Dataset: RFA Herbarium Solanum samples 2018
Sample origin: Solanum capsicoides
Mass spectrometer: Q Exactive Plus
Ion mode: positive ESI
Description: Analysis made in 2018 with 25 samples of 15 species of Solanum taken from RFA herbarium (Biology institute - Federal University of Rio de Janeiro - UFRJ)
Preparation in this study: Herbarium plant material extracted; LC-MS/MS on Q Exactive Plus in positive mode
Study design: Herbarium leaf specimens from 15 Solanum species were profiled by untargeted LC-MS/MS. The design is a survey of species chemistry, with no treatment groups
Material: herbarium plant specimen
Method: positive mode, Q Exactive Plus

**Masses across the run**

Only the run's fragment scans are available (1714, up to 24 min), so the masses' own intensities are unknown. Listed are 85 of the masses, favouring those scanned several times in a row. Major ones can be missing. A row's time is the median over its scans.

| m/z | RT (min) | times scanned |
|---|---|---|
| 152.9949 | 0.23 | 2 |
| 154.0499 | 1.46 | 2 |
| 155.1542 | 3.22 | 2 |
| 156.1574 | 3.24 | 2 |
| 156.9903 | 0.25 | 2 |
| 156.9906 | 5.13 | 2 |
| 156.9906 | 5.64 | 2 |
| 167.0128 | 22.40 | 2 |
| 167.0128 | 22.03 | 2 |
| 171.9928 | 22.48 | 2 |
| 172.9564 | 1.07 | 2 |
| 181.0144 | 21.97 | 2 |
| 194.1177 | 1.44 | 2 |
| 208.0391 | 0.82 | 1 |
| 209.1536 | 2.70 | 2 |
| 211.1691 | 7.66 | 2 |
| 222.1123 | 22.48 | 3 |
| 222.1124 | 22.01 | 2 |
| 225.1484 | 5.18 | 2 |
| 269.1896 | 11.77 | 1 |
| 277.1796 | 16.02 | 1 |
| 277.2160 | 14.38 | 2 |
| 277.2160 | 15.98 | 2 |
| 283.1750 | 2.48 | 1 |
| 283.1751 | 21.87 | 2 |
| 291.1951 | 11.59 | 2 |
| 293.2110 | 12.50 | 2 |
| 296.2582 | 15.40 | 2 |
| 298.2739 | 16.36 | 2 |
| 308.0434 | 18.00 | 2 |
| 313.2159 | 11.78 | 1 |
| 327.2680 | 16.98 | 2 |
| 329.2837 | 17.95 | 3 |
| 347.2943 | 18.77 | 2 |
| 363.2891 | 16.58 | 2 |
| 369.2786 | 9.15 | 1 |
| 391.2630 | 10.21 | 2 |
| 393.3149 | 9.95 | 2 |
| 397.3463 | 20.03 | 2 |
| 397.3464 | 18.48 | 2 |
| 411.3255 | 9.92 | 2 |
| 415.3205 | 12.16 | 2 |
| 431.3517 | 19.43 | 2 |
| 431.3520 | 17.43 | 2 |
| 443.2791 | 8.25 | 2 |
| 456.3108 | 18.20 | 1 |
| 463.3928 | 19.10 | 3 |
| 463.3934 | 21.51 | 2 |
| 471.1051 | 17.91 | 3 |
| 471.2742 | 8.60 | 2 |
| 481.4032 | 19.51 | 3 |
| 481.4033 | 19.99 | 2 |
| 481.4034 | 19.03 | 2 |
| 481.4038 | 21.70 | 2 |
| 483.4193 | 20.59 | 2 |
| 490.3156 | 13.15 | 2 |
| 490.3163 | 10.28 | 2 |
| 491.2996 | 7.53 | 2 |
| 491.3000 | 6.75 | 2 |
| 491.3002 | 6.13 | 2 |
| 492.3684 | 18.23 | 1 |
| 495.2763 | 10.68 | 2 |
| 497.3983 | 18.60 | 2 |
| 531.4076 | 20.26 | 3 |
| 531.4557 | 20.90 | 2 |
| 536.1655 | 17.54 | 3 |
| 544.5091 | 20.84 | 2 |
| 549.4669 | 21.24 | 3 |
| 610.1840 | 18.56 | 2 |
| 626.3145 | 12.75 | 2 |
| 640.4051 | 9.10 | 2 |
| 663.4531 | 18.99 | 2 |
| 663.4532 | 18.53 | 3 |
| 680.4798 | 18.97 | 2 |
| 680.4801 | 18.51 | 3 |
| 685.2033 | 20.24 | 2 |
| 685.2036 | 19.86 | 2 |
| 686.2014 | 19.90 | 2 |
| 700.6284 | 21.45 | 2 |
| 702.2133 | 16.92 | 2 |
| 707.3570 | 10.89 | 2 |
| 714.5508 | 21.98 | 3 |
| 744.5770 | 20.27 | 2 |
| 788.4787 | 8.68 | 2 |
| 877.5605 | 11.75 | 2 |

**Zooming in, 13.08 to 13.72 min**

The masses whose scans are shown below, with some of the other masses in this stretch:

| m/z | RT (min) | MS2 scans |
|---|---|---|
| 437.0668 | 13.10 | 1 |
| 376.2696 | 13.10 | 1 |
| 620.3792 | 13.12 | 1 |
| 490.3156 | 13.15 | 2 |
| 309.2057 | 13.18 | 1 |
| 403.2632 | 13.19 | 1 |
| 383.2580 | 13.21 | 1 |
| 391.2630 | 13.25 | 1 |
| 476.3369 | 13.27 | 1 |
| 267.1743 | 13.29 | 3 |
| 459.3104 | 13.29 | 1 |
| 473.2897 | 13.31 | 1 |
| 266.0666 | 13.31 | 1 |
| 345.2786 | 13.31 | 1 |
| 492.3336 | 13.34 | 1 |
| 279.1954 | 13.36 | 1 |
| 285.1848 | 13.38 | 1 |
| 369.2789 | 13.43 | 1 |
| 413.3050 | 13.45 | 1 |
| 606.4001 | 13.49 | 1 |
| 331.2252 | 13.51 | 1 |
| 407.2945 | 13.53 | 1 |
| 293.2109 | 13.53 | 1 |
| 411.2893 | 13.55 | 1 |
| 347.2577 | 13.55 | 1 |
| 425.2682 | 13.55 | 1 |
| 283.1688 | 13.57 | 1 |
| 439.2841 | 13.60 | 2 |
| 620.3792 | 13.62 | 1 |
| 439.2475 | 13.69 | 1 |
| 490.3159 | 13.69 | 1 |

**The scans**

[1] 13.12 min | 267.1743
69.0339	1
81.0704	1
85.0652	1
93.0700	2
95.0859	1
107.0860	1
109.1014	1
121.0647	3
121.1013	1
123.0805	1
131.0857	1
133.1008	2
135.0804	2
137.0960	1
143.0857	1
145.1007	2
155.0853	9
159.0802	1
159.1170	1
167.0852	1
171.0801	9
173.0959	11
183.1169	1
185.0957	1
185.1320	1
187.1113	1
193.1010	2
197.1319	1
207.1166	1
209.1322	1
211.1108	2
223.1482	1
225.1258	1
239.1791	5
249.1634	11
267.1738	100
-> The ion is C19H23O+. Class: Steroids and steroid derivatives.
Peak assignments: 69.0339 C4H5O+; 81.0704 C6H9+; 85.0652 C5H9O+; 93.0700 C7H9+; 95.0859 C7H11+; 107.0860 C8H11+; 109.1014 C8H13+; 121.0647 C8H9O+; 123.0805 C8H11O+; 131.0857 C10H11+; 133.1008 C10H13+; 135.0804 C9H11O+; 137.0960 C9H13O+; 143.0857 C11H11+; 145.1007 C11H13+; 155.0853 C12H11+; 159.0802 C11H11O+; 159.1170 C12H15+; 167.0852 C13H11+; 171.0801 C12H11O+; 173.0959 C12H13O+; 183.1169 C14H15+; 185.0957 C13H13O+; 185.1320 C14H17+; 187.1113 C13H15O+; 193.1010 C15H13+; 197.1319 C15H17+; 207.1166 C16H15+; 209.1322 C16H17+; 211.1108 C15H15O+; 223.1482 C17H19+; 239.1791 C18H23+; 249.1634 C19H21+; 267.1738 precursor

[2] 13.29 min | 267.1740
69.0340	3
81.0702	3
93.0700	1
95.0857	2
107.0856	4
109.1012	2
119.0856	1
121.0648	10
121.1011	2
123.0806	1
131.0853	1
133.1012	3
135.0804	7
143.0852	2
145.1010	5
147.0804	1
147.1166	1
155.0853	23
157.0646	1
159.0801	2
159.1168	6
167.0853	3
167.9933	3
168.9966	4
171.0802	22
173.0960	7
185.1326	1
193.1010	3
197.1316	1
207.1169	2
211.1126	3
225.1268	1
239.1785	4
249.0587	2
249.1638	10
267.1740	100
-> The ion is C19H23O+. Class: Steroids and steroid derivatives.
Peak assignments: 69.0340 C4H5O+; 81.0702 C6H9+; 93.0700 C7H9+; 95.0857 C7H11+; 107.0856 C8H11+; 109.1012 C8H13+; 119.0856 C9H11+; 121.0648 C8H9O+; 123.0806 C8H11O+; 131.0853 C10H11+; 133.1012 C10H13+; 135.0804 C9H11O+; 143.0852 C11H11+; 145.1010 C11H13+; 147.0804 C10H11O+; 147.1166 C11H15+; 155.0853 C12H11+; 157.0646 C11H9O+; 159.0801 C11H11O+; 159.1168 C12H15+; 167.0853 C13H11+; 171.0802 C12H11O+; 173.0960 C12H13O+; 185.1326 C14H17+; 193.1010 C15H13+; 197.1316 C15H17+; 207.1169 C16H15+; 211.1126 C15H15O+; 225.1268 C16H17O+; 239.1785 C18H23+; 249.1638 C19H21+; 267.1740 precursor

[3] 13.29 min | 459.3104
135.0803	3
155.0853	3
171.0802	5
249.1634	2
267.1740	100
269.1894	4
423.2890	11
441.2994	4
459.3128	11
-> The ion is C28H43O5+. Class: Steroids and steroid derivatives.
Peak assignments: 171.0802 C12H11O+; 267.1740 C19H23O+; 269.1894 C19H25O+; 423.2890 C28H39O3+; 459.3128 precursor

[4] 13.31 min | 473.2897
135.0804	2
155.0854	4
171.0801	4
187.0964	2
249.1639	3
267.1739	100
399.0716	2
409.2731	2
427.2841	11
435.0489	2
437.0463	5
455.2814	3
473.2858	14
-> The ion is C28H41O6+. Class: Steroids and steroid derivatives.
Peak assignments: 155.0854 C12H11+; 267.1739 C19H23O+; 427.2841 C27H39O4+; 473.2858 precursor

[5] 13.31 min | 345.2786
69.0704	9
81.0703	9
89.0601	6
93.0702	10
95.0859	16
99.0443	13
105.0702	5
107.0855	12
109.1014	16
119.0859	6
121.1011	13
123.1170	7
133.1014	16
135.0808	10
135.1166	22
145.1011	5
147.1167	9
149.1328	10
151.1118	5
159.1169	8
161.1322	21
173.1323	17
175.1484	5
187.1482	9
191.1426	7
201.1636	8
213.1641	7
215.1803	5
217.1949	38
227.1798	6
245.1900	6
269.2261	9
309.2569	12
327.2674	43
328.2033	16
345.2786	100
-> The ion is C23H37O2+.
Peak assignments: 69.0704 C5H9+; 81.0703 C6H9+; 93.0702 C7H9+; 95.0859 C7H11+; 99.0443 C5H7O2+; 105.0702 C8H9+; 107.0855 C8H11+; 109.1014 C8H13+; 119.0859 C9H11+; 123.1170 C9H15+; 133.1014 C10H13+; 135.0808 C9H11O+; 135.1166 C10H15+; 145.1011 C11H13+; 147.1167 C11H15+; 149.1328 C11H17+; 151.1118 C10H15O+; 159.1169 C12H15+; 161.1322 C12H17+; 173.1323 C13H17+; 175.1484 C13H19+; 187.1482 C14H19+; 191.1426 C13H19O+; 201.1636 C15H21+; 213.1641 C16H21+; 215.1803 C16H23+; 217.1949 C16H25+; 227.1798 C17H23+; 245.1900 C17H25O+; 269.2261 C20H29+; 309.2569 C23H33+; 327.2674 C23H35O+; 345.2786 precursor

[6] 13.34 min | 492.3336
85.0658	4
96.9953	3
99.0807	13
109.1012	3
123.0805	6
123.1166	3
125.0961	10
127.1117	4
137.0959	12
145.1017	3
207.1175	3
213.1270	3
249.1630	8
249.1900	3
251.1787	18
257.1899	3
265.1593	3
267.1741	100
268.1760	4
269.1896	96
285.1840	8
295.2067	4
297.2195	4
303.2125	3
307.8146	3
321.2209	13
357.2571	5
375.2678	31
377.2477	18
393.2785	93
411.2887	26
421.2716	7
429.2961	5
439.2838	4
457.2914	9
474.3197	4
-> Small ions: 137.0959 C9H13O+, 125.0961 C8H13O+, 123.0805 C8H11O+, 99.0807 C6H11O+.

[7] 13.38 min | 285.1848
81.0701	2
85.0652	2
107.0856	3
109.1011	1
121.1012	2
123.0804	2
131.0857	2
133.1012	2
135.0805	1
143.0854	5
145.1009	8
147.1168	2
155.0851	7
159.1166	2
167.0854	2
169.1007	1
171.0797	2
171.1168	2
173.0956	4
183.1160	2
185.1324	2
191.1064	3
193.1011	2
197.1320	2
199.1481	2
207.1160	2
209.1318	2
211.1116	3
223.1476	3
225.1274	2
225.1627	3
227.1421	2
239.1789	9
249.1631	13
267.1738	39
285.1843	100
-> The ion is C19H25O2+.
Peak assignments: 81.0701 C6H9+; 107.0856 C8H11+; 131.0857 C10H11+; 133.1012 C10H13+; 143.0854 C11H11+; 145.1009 C11H13+; 147.1168 C11H15+; 155.0851 C12H11+; 159.1166 C12H15+; 167.0854 C13H11+; 171.0797 C12H11O+; 171.1168 C13H15+; 173.0956 C12H13O+; 185.1324 C14H17+; 191.1064 C12H15O2+; 197.1320 C15H17+; 199.1481 C15H19+; 209.1318 C16H17+; 211.1116 C15H15O+; 223.1476 C17H19+; 227.1421 C16H19O+; 239.1789 C18H23+; 249.1631 C19H21+; 267.1738 C19H23O+; 285.1843 precursor

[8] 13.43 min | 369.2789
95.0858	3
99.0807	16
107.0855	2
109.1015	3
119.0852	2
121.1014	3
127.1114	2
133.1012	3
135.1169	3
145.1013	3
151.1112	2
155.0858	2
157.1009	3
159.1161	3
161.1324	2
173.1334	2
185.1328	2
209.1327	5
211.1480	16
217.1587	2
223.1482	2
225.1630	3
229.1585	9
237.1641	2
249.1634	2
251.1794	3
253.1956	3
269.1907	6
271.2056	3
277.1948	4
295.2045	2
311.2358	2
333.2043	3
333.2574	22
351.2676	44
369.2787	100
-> The ion is C25H37O2+.
Peak assignments: 95.0858 C7H11+; 99.0807 C6H11O+; 109.1015 C8H13+; 119.0852 C9H11+; 133.1012 C10H13+; 135.1169 C10H15+; 145.1013 C11H13+; 151.1112 C10H15O+; 155.0858 C12H11+; 157.1009 C12H13+; 159.1161 C12H15+; 185.1328 C14H17+; 209.1327 C16H17+; 211.1480 C16H19+; 217.1587 C15H21O+; 223.1482 C17H19+; 225.1630 C17H21+; 229.1585 C16H21O+; 237.1641 C18H21+; 251.1794 C19H23+; 253.1956 C19H25+; 269.1907 C19H25O+; 271.2056 C19H27O+; 333.2574 C25H33+; 351.2676 C25H35O+; 369.2787 precursor

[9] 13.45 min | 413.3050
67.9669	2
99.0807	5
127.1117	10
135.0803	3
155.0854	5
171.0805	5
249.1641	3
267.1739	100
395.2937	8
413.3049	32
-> The ion is C27H41O3+. Class: Steroids and steroid derivatives.
Peak assignments: 99.0807 C6H11O+; 127.1117 C8H15O+; 155.0854 C12H11+; 171.0805 C12H11O+; 267.1739 C19H23O+; 395.2937 C27H39O2+; 413.3049 precursor

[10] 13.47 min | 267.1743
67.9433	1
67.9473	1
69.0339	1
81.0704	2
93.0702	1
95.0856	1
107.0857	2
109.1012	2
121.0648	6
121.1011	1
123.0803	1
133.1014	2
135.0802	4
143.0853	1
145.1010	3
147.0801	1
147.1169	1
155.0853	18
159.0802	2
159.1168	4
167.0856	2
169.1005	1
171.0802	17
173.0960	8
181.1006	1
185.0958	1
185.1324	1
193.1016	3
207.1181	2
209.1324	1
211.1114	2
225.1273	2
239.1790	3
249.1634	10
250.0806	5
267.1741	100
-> The ion is C19H23O+. Class: Steroids and steroid derivatives.
Peak assignments: 69.0339 C4H5O+; 81.0704 C6H9+; 93.0702 C7H9+; 95.0856 C7H11+; 107.0857 C8H11+; 109.1012 C8H13+; 121.0648 C8H9O+; 123.0803 C8H11O+; 133.1014 C10H13+; 135.0802 C9H11O+; 143.0853 C11H11+; 145.1010 C11H13+; 147.0801 C10H11O+; 147.1169 C11H15+; 155.0853 C12H11+; 159.0802 C11H11O+; 159.1168 C12H15+; 167.0856 C13H11+; 169.1005 C13H13+; 171.0802 C12H11O+; 173.0960 C12H13O+; 181.1006 C14H13+; 185.0958 C13H13O+; 185.1324 C14H17+; 193.1016 C15H13+; 209.1324 C16H17+; 211.1114 C15H15O+; 225.1273 C16H17O+; 239.1790 C18H23+; 249.1634 C19H21+; 267.1741 precursor

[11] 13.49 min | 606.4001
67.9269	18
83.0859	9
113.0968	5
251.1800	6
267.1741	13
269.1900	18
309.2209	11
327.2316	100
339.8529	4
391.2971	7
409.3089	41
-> Likely formula C34H52O8 ([M+NH4]+, ion C34H56NO8+). Class: Steroids and steroid derivatives.
Peak assignments: 83.0859 C6H11+; 113.0968 C7H13O+; 251.1800 C19H23+; 267.1741 C19H23O+; 269.1900 C19H25O+; 309.2209 C22H29O+; 327.2316 C22H31O2+; 409.3089 C28H41O2+

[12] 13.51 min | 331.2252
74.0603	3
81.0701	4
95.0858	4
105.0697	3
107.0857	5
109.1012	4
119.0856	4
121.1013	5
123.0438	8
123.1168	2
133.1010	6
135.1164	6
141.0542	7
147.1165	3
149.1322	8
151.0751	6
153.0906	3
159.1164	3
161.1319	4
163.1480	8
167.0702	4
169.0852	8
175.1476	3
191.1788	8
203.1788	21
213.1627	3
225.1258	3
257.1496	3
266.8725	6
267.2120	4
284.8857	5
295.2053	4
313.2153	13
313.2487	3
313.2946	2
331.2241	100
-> Losses from the precursor: H2O to 313.2153, 2 H2O to 295.2053. Small ions: 163.1480 C12H19+, 159.1164 C12H15+, 149.1322 C11H17+, 147.1165 C11H15+, 141.0542 C7H9O3+, 135.1164 C10H15+, 133.1010 C10H13+, 123.1168 C9H15+, 123.0438 C7H7O2+, 119.0856 C9H11+, 109.1012 C8H13+, 107.0857 C8H11+, 105.0697 C8H9+, 95.0858 C7H11+, 81.0701 C6H9+, 74.0603 C3H8NO+.

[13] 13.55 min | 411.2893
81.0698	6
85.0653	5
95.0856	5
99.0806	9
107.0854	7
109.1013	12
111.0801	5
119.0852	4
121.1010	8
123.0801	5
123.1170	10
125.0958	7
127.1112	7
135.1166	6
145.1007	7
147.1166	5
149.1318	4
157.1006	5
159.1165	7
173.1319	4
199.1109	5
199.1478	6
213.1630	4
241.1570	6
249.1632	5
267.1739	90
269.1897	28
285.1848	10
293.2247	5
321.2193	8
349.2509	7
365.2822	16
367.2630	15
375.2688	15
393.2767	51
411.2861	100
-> Losses from the precursor: 2 H2O to 375.2688. Small ions: 159.1165 C12H15+, 147.1166 C11H15+, 145.1007 C11H13+, 135.1166 C10H15+, 127.1112 C8H15O+, 125.0958 C8H13O+, 123.1170 C9H15+, 123.0801 C8H11O+, 111.0801 C7H11O+, 109.1013 C8H13+, 107.0854 C8H11+, 99.0806 C6H11O+, 95.0856 C7H11+, 85.0653 C5H9O+, 81.0698 C6H9+.

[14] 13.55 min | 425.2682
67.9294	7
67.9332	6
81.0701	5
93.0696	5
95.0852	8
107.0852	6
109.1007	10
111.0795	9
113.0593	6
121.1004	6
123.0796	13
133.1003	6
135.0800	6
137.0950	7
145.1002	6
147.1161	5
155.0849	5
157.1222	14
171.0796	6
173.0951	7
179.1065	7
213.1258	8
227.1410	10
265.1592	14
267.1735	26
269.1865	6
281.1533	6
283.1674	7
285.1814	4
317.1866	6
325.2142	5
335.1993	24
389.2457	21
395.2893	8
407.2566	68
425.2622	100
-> Small ions: 157.1222 C9H17O2+, 135.0800 C9H11O+, 113.0593 C6H9O2+, 109.1007 C8H13+, 107.0852 C8H11+, 95.0852 C7H11+, 93.0696 C7H9+, 81.0701 C6H9+.

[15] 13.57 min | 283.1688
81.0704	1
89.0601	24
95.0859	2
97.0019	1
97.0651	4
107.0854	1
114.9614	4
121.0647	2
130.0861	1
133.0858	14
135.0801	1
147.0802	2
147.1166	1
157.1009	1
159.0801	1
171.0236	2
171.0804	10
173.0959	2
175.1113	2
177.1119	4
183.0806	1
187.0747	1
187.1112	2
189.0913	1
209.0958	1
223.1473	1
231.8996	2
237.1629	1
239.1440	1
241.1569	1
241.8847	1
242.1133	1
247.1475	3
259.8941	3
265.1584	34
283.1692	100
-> Tentatively Androsta-1, 4, 6-triene-3, 17-dione, CC12C=CC(=O)C=C1C=CC1C2CCC2(C)C(=O)CCC12 or a related isomer (C19H22O2, [M+H]+).
Peak assignments: 95.0859 C7H11+; 97.0651 C6H9O+; 121.0647 C8H9O+; 147.0802 C10H11O+; 171.0804 C12H11O+; 173.0959 C12H13O+; 175.1113 C12H15O+; 187.0747 C12H11O2+; 187.1112 C13H15O+; 247.1475 C19H19+; 265.1584 C19H21O+; 283.1692 precursor
Ranked candidates for C19H22O2 [M+H]+: 0.14 Androsta-1, 4, 6-triene-3, 17-dione, CC12C=CC(=O)C=C1C=CC1C2CCC2(C)C(=O)CCC12; 0.04 3-Hydroxy-1-methylestra-1,3,5(10),6-tetraen-17-one, Cc1cc(O)cc2c1C1CCC3(C)C(=O)CCC3C1C=C2; 0.82 other

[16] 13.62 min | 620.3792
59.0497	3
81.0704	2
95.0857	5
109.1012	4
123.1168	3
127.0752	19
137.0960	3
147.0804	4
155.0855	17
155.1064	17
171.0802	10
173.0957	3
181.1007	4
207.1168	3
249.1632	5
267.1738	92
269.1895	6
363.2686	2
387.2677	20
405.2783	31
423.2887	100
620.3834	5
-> Likely formula C34H50O9 ([M+NH4]+, ion C34H54NO9+). Class: Steroids and steroid derivatives.
Peak assignments: 95.0857 C7H11+; 127.0752 C7H11O2+; 155.0855 C12H11+; 155.1064 C9H15O2+; 171.0802 C12H11O+; 249.1632 C19H21+; 267.1738 C19H23O+; 269.1895 C19H25O+; 423.2887 C28H39O3+; 620.3834 precursor

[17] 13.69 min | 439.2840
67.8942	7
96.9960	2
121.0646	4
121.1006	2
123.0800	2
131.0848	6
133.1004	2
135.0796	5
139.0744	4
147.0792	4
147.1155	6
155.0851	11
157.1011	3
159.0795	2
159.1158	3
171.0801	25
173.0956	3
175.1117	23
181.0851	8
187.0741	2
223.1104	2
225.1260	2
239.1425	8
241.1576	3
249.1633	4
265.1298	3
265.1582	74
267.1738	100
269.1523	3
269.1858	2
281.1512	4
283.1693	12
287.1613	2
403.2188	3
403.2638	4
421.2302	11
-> Likely formula C28H38O4 ([M+H]+, ion C28H39O4+). Class: Steroids and steroid derivatives.
Peak assignments: 131.0848 C10H11+; 135.0796 C9H11O+; 139.0744 C8H11O2+; 155.0851 C12H11+; 171.0801 C12H11O+; 175.1117 C12H15O+; 181.0851 C10H13O3+; 239.1425 C17H19O+; 265.1582 C19H21O+; 267.1738 C19H23O+; 283.1693 C19H23O2+

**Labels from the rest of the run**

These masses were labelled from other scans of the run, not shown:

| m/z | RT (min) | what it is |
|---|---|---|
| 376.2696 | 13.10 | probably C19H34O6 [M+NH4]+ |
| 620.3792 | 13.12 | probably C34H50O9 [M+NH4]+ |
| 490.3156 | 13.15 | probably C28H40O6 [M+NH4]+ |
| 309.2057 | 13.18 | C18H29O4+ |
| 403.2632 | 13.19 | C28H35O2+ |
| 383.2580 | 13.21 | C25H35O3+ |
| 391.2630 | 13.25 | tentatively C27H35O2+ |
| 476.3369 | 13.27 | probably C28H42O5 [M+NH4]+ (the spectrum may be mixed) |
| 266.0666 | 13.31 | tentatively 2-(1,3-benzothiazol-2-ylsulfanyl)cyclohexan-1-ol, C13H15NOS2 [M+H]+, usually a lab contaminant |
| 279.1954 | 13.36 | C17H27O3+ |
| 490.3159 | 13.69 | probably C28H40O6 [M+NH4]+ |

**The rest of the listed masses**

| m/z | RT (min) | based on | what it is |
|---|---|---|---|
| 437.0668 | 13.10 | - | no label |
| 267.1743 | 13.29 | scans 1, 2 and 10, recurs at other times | C19H23O+ (perhaps background, or a peak's tail) |
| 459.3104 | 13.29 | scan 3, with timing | probably [M+H]+ of the molecule that gives 476.3369 (C28H42O5) |
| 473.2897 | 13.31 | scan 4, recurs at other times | C28H41O6+ (perhaps background, or a peak's tail) |
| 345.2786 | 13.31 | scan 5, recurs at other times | C23H37O2+ (perhaps background, or a peak's tail) |
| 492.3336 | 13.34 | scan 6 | no label |
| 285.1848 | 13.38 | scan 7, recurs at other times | C19H25O2+ (perhaps background, or a peak's tail) |
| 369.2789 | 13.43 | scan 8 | C25H37O2+ |
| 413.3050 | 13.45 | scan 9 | C27H41O3+ |
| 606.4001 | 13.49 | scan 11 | probably C34H52O8 [M+NH4]+ |
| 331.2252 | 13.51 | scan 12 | no label |
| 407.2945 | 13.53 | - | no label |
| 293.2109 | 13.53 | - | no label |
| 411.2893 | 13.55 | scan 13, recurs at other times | no label (perhaps background, or a peak's tail) |
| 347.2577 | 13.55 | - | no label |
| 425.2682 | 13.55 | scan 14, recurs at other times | no label (perhaps background, or a peak's tail) |
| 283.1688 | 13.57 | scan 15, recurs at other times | tentatively Androsta-1, 4, 6-triene-3, 17-dione or an isomer, C19H22O2 [M+H]+ (perhaps background, or a peak's tail) |
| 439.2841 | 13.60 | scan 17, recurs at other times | probably C28H38O4 [M+H]+ (perhaps background, or a peak's tail) |
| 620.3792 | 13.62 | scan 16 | probably C34H50O9 [M+NH4]+ |
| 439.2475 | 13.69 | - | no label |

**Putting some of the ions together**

- At 13.27 min, 2 masses probably come from one molecule, C28H42O5: 476.3369 [M+NH4]+ and 459.3104 [M+H]+.